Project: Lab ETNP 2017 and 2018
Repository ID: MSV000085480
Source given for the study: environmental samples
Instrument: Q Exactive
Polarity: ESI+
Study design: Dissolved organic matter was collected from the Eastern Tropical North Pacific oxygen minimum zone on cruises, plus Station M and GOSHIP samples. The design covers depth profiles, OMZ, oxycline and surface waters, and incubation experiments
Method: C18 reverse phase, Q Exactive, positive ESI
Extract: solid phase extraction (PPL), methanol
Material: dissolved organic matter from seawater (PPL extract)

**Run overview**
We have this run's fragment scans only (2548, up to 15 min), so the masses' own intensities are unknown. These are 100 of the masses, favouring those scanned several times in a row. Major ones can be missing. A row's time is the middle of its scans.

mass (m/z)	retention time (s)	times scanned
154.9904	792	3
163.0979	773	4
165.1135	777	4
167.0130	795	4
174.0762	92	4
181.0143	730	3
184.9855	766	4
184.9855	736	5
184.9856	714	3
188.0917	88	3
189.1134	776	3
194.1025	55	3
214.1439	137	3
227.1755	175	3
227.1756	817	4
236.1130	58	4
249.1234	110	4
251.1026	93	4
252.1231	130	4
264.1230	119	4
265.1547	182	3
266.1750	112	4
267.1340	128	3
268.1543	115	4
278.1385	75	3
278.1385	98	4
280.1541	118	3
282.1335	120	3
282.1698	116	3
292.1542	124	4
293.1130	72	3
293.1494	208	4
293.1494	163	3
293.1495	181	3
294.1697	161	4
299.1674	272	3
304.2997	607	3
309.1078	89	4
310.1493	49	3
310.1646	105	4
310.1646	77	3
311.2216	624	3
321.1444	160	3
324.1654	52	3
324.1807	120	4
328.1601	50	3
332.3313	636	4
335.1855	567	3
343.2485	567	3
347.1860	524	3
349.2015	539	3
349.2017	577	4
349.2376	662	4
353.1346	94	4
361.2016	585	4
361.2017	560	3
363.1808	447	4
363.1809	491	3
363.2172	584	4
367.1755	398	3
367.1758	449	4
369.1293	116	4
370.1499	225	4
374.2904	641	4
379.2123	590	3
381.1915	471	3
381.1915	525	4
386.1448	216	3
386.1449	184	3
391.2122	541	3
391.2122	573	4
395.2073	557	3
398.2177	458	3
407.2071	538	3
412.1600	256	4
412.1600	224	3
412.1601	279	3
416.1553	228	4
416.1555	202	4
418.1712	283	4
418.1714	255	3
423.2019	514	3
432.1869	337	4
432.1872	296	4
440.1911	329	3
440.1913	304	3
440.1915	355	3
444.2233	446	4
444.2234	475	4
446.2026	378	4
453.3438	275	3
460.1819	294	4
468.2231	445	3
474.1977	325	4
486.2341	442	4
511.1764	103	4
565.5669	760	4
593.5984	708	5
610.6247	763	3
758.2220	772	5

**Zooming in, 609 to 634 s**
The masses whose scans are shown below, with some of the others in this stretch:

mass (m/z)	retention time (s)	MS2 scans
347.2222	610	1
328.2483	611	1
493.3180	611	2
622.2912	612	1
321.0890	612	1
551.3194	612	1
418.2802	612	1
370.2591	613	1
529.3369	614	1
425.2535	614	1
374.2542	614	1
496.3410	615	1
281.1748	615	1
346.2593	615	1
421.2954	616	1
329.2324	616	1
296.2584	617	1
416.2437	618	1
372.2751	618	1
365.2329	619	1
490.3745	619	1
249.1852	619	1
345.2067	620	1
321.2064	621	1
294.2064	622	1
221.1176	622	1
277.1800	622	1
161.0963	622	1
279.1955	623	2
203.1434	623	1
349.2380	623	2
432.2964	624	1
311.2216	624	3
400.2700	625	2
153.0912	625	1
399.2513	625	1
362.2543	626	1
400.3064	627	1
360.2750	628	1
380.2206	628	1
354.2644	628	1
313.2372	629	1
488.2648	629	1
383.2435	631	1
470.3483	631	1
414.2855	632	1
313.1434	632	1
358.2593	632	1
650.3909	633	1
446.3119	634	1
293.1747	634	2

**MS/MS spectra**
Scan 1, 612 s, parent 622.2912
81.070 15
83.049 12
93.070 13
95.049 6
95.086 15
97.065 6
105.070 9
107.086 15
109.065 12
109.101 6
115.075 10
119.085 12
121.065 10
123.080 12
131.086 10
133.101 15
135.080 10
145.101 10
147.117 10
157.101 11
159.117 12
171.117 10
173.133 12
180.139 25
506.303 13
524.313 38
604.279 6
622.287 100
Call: Neutral losses: H3PO4 to 524.313. Low-mass fragments fit 173.133 C13H17+, 171.117 C13H15+, 159.117 C12H15+, 157.101 C12H13+, 147.117 C11H15+, 145.101 C11H13+, 135.080 C9H11O+, 133.101 C10H13+, 131.086 C10H11+, 123.080 C8H11O+, 121.065 C8H9O+, 119.085 C9H11+, 115.075 C6H11O2+, 109.101 C8H13+, 109.065 C7H9O+, 107.086 C8H11+, 105.070 C8H9+, 97.065 C6H9O+, 95.086 C7H11+, 95.049 C6H7O+, 93.070 C7H9+, 83.049 C5H7O+, 81.070 C6H9+. Candidate ion formulas, none certain: C35H45NO7P+, score 0.14. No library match.

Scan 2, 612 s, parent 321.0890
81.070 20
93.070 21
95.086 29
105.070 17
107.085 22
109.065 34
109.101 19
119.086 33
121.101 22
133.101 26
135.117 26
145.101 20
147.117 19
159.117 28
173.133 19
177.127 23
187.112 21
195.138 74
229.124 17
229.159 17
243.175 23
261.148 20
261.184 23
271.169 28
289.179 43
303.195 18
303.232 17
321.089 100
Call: Low-mass fragments fit 173.133 C13H17+, 159.117 C12H15+, 147.117 C11H15+, 145.101 C11H13+, 135.117 C10H15+, 133.101 C10H13+, 121.101 C9H13+, 119.086 C9H11+, 109.101 C8H13+, 109.065 C7H9O+, 107.085 C8H11+, 105.070 C8H9+, 95.086 C7H11+, 93.070 C7H9+, 81.070 C6H9+. No confident formula. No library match.

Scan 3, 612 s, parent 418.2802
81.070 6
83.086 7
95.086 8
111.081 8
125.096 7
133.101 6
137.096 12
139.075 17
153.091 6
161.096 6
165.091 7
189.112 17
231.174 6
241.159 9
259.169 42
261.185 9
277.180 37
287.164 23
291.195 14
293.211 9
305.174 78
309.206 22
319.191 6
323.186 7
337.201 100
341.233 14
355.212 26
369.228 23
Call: Ion C21H40NO7+, likely [M+NH4]+ of C21H36O7; structure open.
Peak formulas, by exact mass: m/z 369.228 C20H33O6+; m/z 355.212 C19H31O6+; m/z 341.233 C19H33O5+ loss of C2H7NO2; m/z 337.201 C19H29O5+; m/z 323.186 C18H27O5+; m/z 319.191 C19H27O4+; m/z 309.206 C18H29O4+; m/z 305.174 C18H25O4+; m/z 293.211 C18H29O3+; m/z 291.195 C18H27O3+; m/z 287.164 C18H23O3+; m/z 189.112 C9H17O4+; m/z 165.091 C10H13O2+; m/z 161.096 C11H13O+; m/z 153.091 C9H13O2+; m/z 139.075 C8H11O2+; m/z 137.096 C9H13O+; m/z 133.101 C10H13+; m/z 125.096 C8H13O+; m/z 111.081 C7H11O+; m/z 95.086 C7H11+; m/z 83.086 C6H11+; m/z 81.070 C6H9+

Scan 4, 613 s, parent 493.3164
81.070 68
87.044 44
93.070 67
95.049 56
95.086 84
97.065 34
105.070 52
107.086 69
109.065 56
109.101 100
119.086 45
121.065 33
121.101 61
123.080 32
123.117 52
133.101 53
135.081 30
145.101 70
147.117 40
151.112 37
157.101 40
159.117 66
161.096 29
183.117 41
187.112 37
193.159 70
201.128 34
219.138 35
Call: Ion formula C28H45O7+; adduct and structure open.
Peak formulas, by exact mass: m/z 219.138 C14H19O2+; m/z 201.128 C14H17O+; m/z 193.159 C13H21O+; m/z 187.112 C13H15O+; m/z 183.117 C14H15+; m/z 161.096 C11H13O+; m/z 159.117 C12H15+; m/z 157.101 C12H13+; m/z 151.112 C10H15O+; m/z 147.117 C11H15+; m/z 145.101 C11H13+; m/z 135.081 C9H11O+; m/z 133.101 C10H13+; m/z 123.117 C9H15+; m/z 123.080 C8H11O+; m/z 121.101 C9H13+; m/z 121.065 C8H9O+; m/z 119.086 C9H11+; m/z 109.101 C8H13+; m/z 109.065 C7H9O+; m/z 107.086 C8H11+; m/z 105.070 C8H9+; m/z 97.065 C6H9O+; m/z 95.086 C7H11+; m/z 95.049 C6H7O+; m/z 93.070 C7H9+; m/z 87.044 C4H7O2+; m/z 81.070 C6H9+

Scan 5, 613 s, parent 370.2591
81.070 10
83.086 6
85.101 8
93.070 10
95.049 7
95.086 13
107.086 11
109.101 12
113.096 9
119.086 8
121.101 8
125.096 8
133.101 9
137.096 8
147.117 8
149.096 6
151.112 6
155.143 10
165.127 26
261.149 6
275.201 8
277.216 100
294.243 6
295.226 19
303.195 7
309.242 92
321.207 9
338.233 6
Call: Ion formula C20H36NO5+; adduct and structure open.
Peak formulas, by exact mass: m/z 338.233 C19H32NO4+ loss of CH4O; m/z 321.207 C19H29O4+; m/z 309.242 C19H33O3+ loss of CH3NO2; m/z 303.195 C19H27O3+; m/z 295.226 C18H31O3+ loss of C2H5NO2; m/z 294.243 C18H32NO2+ loss of C2H4O3; m/z 277.216 C18H29O2+ loss of C2H7NO3; m/z 275.201 C18H27O2+; m/z 165.127 C11H17O+; m/z 155.143 C10H19O+; m/z 151.112 C10H15O+; m/z 149.096 C10H13O+; m/z 147.117 C11H15+; m/z 137.096 C9H13O+; m/z 133.101 C10H13+; m/z 125.096 C8H13O+; m/z 121.101 C9H13+; m/z 119.086 C9H11+; m/z 113.096 C7H13O+; m/z 109.101 C8H13+; m/z 107.086 C8H11+; m/z 95.086 C7H11+; m/z 95.049 C6H7O+; m/z 93.070 C7H9+; m/z 85.101 C6H13+; m/z 83.086 C6H11+; m/z 81.070 C6H9+

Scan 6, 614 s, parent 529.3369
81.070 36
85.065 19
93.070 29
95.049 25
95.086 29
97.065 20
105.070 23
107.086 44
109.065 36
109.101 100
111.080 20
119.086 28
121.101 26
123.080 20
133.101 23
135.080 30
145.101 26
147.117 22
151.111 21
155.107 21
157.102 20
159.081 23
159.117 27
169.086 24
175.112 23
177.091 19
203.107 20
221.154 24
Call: Ion formula probably C28H49O9+.
Peak formulas, by exact mass: m/z 221.154 C14H21O2+; m/z 203.107 C13H15O2+; m/z 177.091 C11H13O2+; m/z 175.112 C12H15O+; m/z 169.086 C9H13O3+; m/z 159.117 C12H15+; m/z 159.081 C11H11O+; m/z 157.102 C12H13+; m/z 155.107 C9H15O2+; m/z 151.111 C10H15O+; m/z 147.117 C11H15+; m/z 145.101 C11H13+; m/z 135.080 C9H11O+; m/z 133.101 C10H13+; m/z 123.080 C8H11O+; m/z 121.101 C9H13+; m/z 119.086 C9H11+; m/z 111.080 C7H11O+; m/z 109.101 C8H13+; m/z 109.065 C7H9O+; m/z 107.086 C8H11+; m/z 105.070 C8H9+; m/z 97.065 C6H9O+; m/z 95.086 C7H11+; m/z 95.049 C6H7O+; m/z 93.070 C7H9+; m/z 85.065 C5H9O+; m/z 81.070 C6H9+

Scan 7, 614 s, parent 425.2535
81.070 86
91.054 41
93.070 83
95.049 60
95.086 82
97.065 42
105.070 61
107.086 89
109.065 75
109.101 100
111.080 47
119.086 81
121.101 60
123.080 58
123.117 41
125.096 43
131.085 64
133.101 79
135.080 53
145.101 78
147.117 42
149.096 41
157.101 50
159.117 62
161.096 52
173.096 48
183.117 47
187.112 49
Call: Ion C23H37O7+, likely [M+H]+ of C23H36O7; structure open.
Ranked candidates for C23H36O7 [M+H]+: Uprolide G acetate, C=C1C(=O)OC2C1CC1OC(CCC1(C)O)C(C)(OC)CCCC(C)C2OC(C)=O, p=0.08; C=C1C(=O)OC2C1CC1OC(CCC1(C)OC)C(C)(O)CCCC(C)C2OC(C)=O, p=0.03; other, p=0.89
Peak formulas, by exact mass: m/z 187.112 C13H15O+; m/z 183.117 C14H15+; m/z 173.096 C12H13O+; m/z 161.096 C11H13O+; m/z 159.117 C12H15+; m/z 157.101 C12H13+; m/z 149.096 C10H13O+; m/z 147.117 C11H15+; m/z 145.101 C11H13+; m/z 135.080 C9H11O+; m/z 133.101 C10H13+; m/z 131.085 C10H11+; m/z 125.096 C8H13O+; m/z 123.117 C9H15+; m/z 123.080 C8H11O+; m/z 121.101 C9H13+; m/z 119.086 C9H11+; m/z 111.080 C7H11O+; m/z 109.101 C8H13+; m/z 109.065 C7H9O+; m/z 107.086 C8H11+; m/z 105.070 C8H9+; m/z 97.065 C6H9O+; m/z 95.086 C7H11+; m/z 95.049 C6H7O+; m/z 93.070 C7H9+; m/z 91.054 C7H7+; m/z 81.070 C6H9+

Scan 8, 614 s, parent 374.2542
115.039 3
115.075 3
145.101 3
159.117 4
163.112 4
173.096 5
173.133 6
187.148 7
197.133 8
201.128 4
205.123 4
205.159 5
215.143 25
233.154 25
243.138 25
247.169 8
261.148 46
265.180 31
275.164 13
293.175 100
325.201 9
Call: Ion C19H36NO6+, likely [M+NH4]+ of C19H32O6; structure open.
Peak formulas, by exact mass: m/z 325.201 C18H29O5+; m/z 293.175 C17H25O4+; m/z 275.164 C17H23O3+; m/z 265.180 C16H25O3+; m/z 261.148 C16H21O3+; m/z 247.169 C16H23O2+; m/z 243.138 C16H19O2+; m/z 205.159 C14H21O+; m/z 197.133 C15H17+; m/z 187.148 C14H19+; m/z 173.133 C13H17+; m/z 173.096 C12H13O+; m/z 159.117 C12H15+

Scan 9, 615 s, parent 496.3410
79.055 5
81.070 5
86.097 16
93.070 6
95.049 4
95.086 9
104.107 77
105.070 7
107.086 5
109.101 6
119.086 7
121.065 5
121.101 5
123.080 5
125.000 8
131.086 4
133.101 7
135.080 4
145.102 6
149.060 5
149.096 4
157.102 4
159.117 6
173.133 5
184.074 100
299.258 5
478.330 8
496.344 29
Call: Fragments are those of a lysophosphatidylcholine. Mass fits LPC 16:0, C24H50NO7P, as [M+H]+.
Peak formulas, by exact mass: m/z 496.344 C24H51NO7P+ precursor; m/z 478.330 C24H49NO6P+ loss of H2O; m/z 299.258 C18H35O3+; m/z 184.074 C5H15NO4P+; m/z 173.133 C13H17+; m/z 159.117 C12H15+; m/z 157.102 C12H13+; m/z 149.096 C10H13O+; m/z 149.060 C9H9O2+; m/z 145.102 C11H13+; m/z 135.080 C9H11O+; m/z 133.101 C10H13+; m/z 131.086 C10H11+; m/z 125.000 C2H6O4P+; m/z 123.080 C8H11O+; m/z 121.101 C9H13+; m/z 121.065 C8H9O+; m/z 119.086 C9H11+; m/z 109.101 C8H13+; m/z 107.086 C8H11+; m/z 105.070 C8H9+; m/z 104.107 C5H14NO+; m/z 95.086 C7H11+; m/z 95.049 C6H7O+; m/z 93.070 C7H9+; m/z 86.097 C5H12N+; m/z 81.070 C6H9+; m/z 79.055 C6H7+

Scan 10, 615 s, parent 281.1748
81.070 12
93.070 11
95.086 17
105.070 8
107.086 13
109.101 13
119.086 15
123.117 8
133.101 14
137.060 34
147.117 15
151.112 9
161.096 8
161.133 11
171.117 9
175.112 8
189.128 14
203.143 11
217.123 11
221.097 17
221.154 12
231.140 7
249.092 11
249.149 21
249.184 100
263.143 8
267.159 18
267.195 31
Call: Ion formula C16H25O4+; adduct and structure open.
Peak formulas, by exact mass: m/z 267.159 C15H23O4+ loss of CH2; m/z 249.149 C15H21O3+ loss of CH4O; m/z 221.154 C14H21O2+ loss of C2H4O2; m/z 217.123 C14H17O2+; m/z 203.143 C14H19O+ loss of C2H6O3; m/z 189.128 C13H17O+ loss of C3H8O3; m/z 175.112 C12H15O+; m/z 171.117 C13H15+; m/z 161.133 C12H17+; m/z 161.096 C11H13O+; m/z 151.112 C10H15O+; m/z 147.117 C11H15+; m/z 137.060 C8H9O2+; m/z 133.101 C10H13+; m/z 123.117 C9H15+; m/z 119.086 C9H11+; m/z 109.101 C8H13+; m/z 107.086 C8H11+; m/z 105.070 C8H9+; m/z 95.086 C7H11+; m/z 93.070 C7H9+; m/z 81.070 C6H9+

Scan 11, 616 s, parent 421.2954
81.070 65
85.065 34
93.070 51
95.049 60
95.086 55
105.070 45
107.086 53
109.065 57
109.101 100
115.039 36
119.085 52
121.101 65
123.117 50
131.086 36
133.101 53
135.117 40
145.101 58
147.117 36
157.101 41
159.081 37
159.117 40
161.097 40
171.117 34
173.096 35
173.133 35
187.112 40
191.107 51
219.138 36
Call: Ion formula C25H41O5+; adduct and structure open. Likely class: Prenol lipids.
Peak formulas, by exact mass: m/z 219.138 C14H19O2+; m/z 191.107 C12H15O2+; m/z 187.112 C13H15O+; m/z 173.133 C13H17+; m/z 173.096 C12H13O+; m/z 171.117 C13H15+; m/z 161.097 C11H13O+; m/z 159.117 C12H15+; m/z 159.081 C11H11O+; m/z 157.101 C12H13+; m/z 147.117 C11H15+; m/z 145.101 C11H13+; m/z 135.117 C10H15+; m/z 133.101 C10H13+; m/z 131.086 C10H11+; m/z 123.117 C9H15+; m/z 121.101 C9H13+; m/z 119.085 C9H11+; m/z 115.039 C5H7O3+; m/z 109.101 C8H13+; m/z 109.065 C7H9O+; m/z 107.086 C8H11+; m/z 105.070 C8H9+; m/z 95.086 C7H11+; m/z 95.049 C6H7O+; m/z 93.070 C7H9+; m/z 85.065 C5H9O+; m/z 81.070 C6H9+

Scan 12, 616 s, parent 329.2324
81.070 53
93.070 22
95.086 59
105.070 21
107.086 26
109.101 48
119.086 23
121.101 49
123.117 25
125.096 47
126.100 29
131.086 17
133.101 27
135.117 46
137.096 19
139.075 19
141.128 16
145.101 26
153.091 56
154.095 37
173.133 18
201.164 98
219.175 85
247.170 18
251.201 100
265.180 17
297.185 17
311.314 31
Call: Ion C18H33O5+, likely [M+H]+ of C18H32O5; structure open.
Peak formulas, by exact mass: m/z 265.180 C16H25O3+; m/z 251.201 C16H27O2+ loss of C2H6O3; m/z 247.170 C16H23O2+; m/z 219.175 C15H23O+; m/z 201.164 C15H21+; m/z 173.133 C13H17+; m/z 153.091 C9H13O2+; m/z 145.101 C11H13+; m/z 141.128 C9H17O+; m/z 139.075 C8H11O2+; m/z 137.096 C9H13O+; m/z 135.117 C10H15+; m/z 133.101 C10H13+; m/z 131.086 C10H11+; m/z 125.096 C8H13O+; m/z 123.117 C9H15+; m/z 121.101 C9H13+; m/z 119.086 C9H11+; m/z 109.101 C8H13+; m/z 107.086 C8H11+; m/z 105.070 C8H9+; m/z 95.086 C7H11+; m/z 93.070 C7H9+; m/z 81.070 C6H9+

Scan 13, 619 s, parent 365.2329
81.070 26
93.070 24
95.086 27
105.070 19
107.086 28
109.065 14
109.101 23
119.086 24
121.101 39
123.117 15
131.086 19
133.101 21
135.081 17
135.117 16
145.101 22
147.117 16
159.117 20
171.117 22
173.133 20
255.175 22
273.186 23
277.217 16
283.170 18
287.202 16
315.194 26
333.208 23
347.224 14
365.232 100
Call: Ion formula probably C21H33O5+. A better scan would help confirm this.
Peak formulas, by exact mass: m/z 365.232 C21H33O5+ precursor; m/z 287.202 C19H27O2+ loss of C2H6O3; m/z 255.175 C18H23O+; m/z 173.133 C13H17+; m/z 171.117 C13H15+; m/z 159.117 C12H15+; m/z 147.117 C11H15+; m/z 145.101 C11H13+; m/z 135.117 C10H15+; m/z 135.081 C9H11O+; m/z 133.101 C10H13+; m/z 131.086 C10H11+; m/z 123.117 C9H15+; m/z 121.101 C9H13+; m/z 119.086 C9H11+; m/z 109.101 C8H13+; m/z 109.065 C7H9O+; m/z 107.086 C8H11+; m/z 105.070 C8H9+; m/z 95.086 C7H11+; m/z 93.070 C7H9+; m/z 81.070 C6H9+

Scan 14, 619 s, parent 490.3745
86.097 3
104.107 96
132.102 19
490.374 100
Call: [M+H]+ of C26H51NO7; probably LDGCC 16:0, CCCCCCCCCCCCCCCC(=O)OCC(O)COC(OCC[N+](C)(C)C)C(=O)[O-] or a near isomer.
Peak formulas, by exact mass: m/z 490.374 C26H52NO7+ precursor; m/z 132.102 C6H14NO2+; m/z 104.107 C5H14NO+

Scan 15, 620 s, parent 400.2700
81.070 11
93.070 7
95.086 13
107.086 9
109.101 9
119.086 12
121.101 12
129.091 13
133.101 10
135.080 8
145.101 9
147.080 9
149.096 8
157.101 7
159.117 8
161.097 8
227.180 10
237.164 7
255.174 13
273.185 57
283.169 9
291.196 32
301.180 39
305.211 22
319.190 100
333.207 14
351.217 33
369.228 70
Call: Ion formula probably C21H38NO6+.
Peak formulas, by exact mass: m/z 369.228 C20H33O6+ loss of CH5N; m/z 351.217 C20H31O5+; m/z 333.207 C20H29O4+; m/z 319.190 C19H27O4+; m/z 305.211 C19H29O3+; m/z 301.180 C19H25O3+; m/z 291.196 C18H27O3+; m/z 283.169 C19H23O2+; m/z 273.185 C18H25O2+; m/z 255.174 C18H23O+; m/z 237.164 C18H21+; m/z 161.097 C11H13O+; m/z 159.117 C12H15+; m/z 157.101 C12H13+; m/z 149.096 C10H13O+; m/z 147.080 C10H11O+; m/z 145.101 C11H13+; m/z 135.080 C9H11O+; m/z 133.101 C10H13+; m/z 129.091 C7H13O2+; m/z 121.101 C9H13+; m/z 119.086 C9H11+; m/z 109.101 C8H13+; m/z 107.086 C8H11+; m/z 95.086 C7H11+; m/z 93.070 C7H9+; m/z 81.070 C6H9+

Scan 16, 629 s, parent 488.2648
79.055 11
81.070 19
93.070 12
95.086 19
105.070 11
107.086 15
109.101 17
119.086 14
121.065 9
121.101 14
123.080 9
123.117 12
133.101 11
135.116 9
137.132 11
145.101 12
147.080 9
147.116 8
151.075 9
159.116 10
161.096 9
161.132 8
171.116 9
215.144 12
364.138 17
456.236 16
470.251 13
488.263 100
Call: Ion formula probably C27H38NO7+. A better scan would help confirm this.
Peak formulas, by exact mass: m/z 488.263 C27H38NO7+ precursor; m/z 364.138 C18H22NO7+; m/z 215.144 C15H19O+; m/z 171.116 C13H15+; m/z 161.132 C12H17+; m/z 161.096 C11H13O+; m/z 159.116 C12H15+; m/z 151.075 C9H11O2+; m/z 147.116 C11H15+; m/z 147.080 C10H11O+; m/z 145.101 C11H13+; m/z 137.132 C10H17+; m/z 135.116 C10H15+; m/z 133.101 C10H13+; m/z 123.117 C9H15+; m/z 123.080 C8H11O+; m/z 121.101 C9H13+; m/z 121.065 C8H9O+; m/z 119.086 C9H11+; m/z 109.101 C8H13+; m/z 107.086 C8H11+; m/z 105.070 C8H9+; m/z 95.086 C7H11+; m/z 93.070 C7H9+; m/z 81.070 C6H9+; m/z 79.055 C6H7+

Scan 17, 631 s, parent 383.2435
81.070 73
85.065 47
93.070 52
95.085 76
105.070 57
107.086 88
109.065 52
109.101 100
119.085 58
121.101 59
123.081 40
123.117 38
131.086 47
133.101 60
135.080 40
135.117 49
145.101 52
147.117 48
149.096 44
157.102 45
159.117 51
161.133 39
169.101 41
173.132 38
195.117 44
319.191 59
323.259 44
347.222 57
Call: Ion formula C21H35O6+; adduct and structure open. This ion alone may not settle the call.
Peak formulas, by exact mass: m/z 347.222 C21H31O4+ loss of 2 H2O; m/z 319.191 C19H27O4+; m/z 195.117 C15H15+; m/z 173.132 C13H17+; m/z 169.101 C13H13+; m/z 161.133 C12H17+; m/z 159.117 C12H15+; m/z 157.102 C12H13+; m/z 149.096 C10H13O+; m/z 147.117 C11H15+; m/z 145.101 C11H13+; m/z 135.117 C10H15+; m/z 135.080 C9H11O+; m/z 133.101 C10H13+; m/z 131.086 C10H11+; m/z 123.117 C9H15+; m/z 123.081 C8H11O+; m/z 121.101 C9H13+; m/z 119.085 C9H11+; m/z 109.101 C8H13+; m/z 109.065 C7H9O+; m/z 107.086 C8H11+; m/z 105.070 C8H9+; m/z 95.085 C7H11+; m/z 93.070 C7H9+; m/z 85.065 C5H9O+; m/z 81.070 C6H9+

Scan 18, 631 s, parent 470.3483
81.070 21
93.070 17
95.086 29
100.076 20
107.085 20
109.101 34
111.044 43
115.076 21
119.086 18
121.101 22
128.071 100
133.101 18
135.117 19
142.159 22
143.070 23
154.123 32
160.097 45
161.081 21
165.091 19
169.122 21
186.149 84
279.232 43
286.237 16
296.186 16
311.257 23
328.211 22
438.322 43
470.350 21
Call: Ion formula C26H48NO6+; adduct and structure open.
Peak formulas, by exact mass: m/z 470.350 C26H48NO6+ precursor; m/z 438.322 C25H44NO5+ loss of CH4O; m/z 328.211 C17H30NO5+; m/z 296.186 C16H26NO4+; m/z 286.237 C16H32NO3+; m/z 279.232 C18H31O2+; m/z 186.149 C10H20NO2+; m/z 169.122 C10H17O2+; m/z 165.091 C10H13O2+; m/z 161.081 C7H13O4+; m/z 160.097 C7H14NO3+; m/z 154.123 C9H16NO+; m/z 143.070 C7H11O3+; m/z 142.159 C9H20N+; m/z 135.117 C10H15+; m/z 133.101 C10H13+; m/z 128.071 C6H10NO2+; m/z 121.101 C9H13+; m/z 119.086 C9H11+; m/z 115.076 C6H11O2+; m/z 111.044 C6H7O2+; m/z 109.101 C8H13+; m/z 107.085 C8H11+; m/z 100.076 C5H10NO+; m/z 95.086 C7H11+; m/z 93.070 C7H9+; m/z 81.070 C6H9+

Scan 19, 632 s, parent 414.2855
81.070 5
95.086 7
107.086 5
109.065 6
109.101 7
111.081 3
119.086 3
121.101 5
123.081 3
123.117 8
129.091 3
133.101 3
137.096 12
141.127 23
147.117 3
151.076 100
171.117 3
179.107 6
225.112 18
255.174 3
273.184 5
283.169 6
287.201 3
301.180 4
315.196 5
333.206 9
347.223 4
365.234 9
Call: Candidate ion formulas, none certain: C22H40NO6+, score 0.73. If C22H40NO6+: assigned ions: 333.206 C20H29O4+, 315.196 C20H27O3+, 301.180 C19H25O3+, 283.169 C19H23O2+, 225.112 C12H17O4+, 179.107 C11H15O2+, 151.076 C9H11O2+, 141.127 C9H17O+, 137.096 C9H13O+, 123.117 C9H15+, 121.101 C9H13+, 109.101 C8H13+, 109.065 C7H9O+, 107.086 C8H11+, 95.086 C7H11+, 81.070 C6H9+. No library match.

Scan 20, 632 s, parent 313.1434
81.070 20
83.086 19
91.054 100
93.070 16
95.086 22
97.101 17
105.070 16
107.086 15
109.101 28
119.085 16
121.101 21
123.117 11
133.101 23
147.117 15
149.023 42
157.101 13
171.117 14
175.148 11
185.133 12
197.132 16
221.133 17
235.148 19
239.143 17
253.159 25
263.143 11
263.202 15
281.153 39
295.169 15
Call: Ion formula probably C19H21O4+.
Peak formulas, by exact mass: m/z 239.143 C17H19O+ loss of C2H2O3; m/z 235.148 C18H19+ loss of CH2O4; m/z 221.133 C17H17+ loss of C2H4O4; m/z 197.132 C15H17+; m/z 185.133 C14H17+; m/z 171.117 C13H15+; m/z 157.101 C12H13+; m/z 149.023 C8H5O3+; m/z 147.117 C11H15+; m/z 133.101 C10H13+; m/z 123.117 C9H15+; m/z 121.101 C9H13+; m/z 119.085 C9H11+; m/z 109.101 C8H13+; m/z 107.086 C8H11+; m/z 105.070 C8H9+; m/z 97.101 C7H13+; m/z 95.086 C7H11+; m/z 93.070 C7H9+; m/z 91.054 C7H7+; m/z 83.086 C6H11+; m/z 81.070 C6H9+

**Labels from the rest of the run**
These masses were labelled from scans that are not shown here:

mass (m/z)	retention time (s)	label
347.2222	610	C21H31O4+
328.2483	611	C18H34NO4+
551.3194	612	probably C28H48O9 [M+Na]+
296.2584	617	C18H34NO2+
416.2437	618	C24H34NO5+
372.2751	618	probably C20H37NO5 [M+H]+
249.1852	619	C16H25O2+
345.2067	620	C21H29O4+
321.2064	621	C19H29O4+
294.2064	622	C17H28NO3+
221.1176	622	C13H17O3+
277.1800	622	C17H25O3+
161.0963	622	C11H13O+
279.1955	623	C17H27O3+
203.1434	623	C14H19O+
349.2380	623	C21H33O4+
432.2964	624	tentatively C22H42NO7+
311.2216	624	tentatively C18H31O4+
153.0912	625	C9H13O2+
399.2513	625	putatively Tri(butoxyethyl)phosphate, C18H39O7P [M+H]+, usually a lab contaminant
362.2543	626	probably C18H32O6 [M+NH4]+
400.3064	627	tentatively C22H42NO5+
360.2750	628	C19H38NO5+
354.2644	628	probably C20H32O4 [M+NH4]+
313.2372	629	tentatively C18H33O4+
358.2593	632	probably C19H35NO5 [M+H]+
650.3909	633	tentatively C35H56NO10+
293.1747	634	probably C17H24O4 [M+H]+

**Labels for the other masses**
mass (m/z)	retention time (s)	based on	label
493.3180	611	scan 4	C28H45O7+
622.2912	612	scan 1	unknown
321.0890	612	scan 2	unknown
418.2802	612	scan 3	probably C21H36O7 [M+NH4]+
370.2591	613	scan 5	C20H36NO5+
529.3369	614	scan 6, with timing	probably [M+H]+ of the molecule that gives 551.3194 (C28H48O9)
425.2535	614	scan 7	probably C23H36O7 [M+H]+
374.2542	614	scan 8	probably C19H32O6 [M+NH4]+
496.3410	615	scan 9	LPC 16:0, C24H50NO7P [M+H]+
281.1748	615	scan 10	C16H25O4+
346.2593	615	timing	probably [M+NH4]+ of the molecule that gives 329.2324 (C18H32O5)
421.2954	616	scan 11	C25H41O5+
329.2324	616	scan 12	probably C18H32O5 [M+H]+
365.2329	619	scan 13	tentatively C21H33O5+
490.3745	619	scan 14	likely LDGCC 16:0 or an isomer, C26H51NO7 [M+H]+
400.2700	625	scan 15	tentatively C21H38NO6+
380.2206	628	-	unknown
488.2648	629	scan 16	tentatively C27H38NO7+
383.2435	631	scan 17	probably C21H35O6+
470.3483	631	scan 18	C26H48NO6+
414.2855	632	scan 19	unknown
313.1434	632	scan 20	tentatively C19H21O4+
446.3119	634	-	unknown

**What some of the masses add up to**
- At 612 s, 2 masses probably come from one molecule, C28H48O9: 551.3194 [M+Na]+ and 529.3369 [M+H]+.
- At 616 s, 2 masses probably come from one molecule, C18H32O5: 329.2324 [M+H]+ and 346.2593 [M+NH4]+.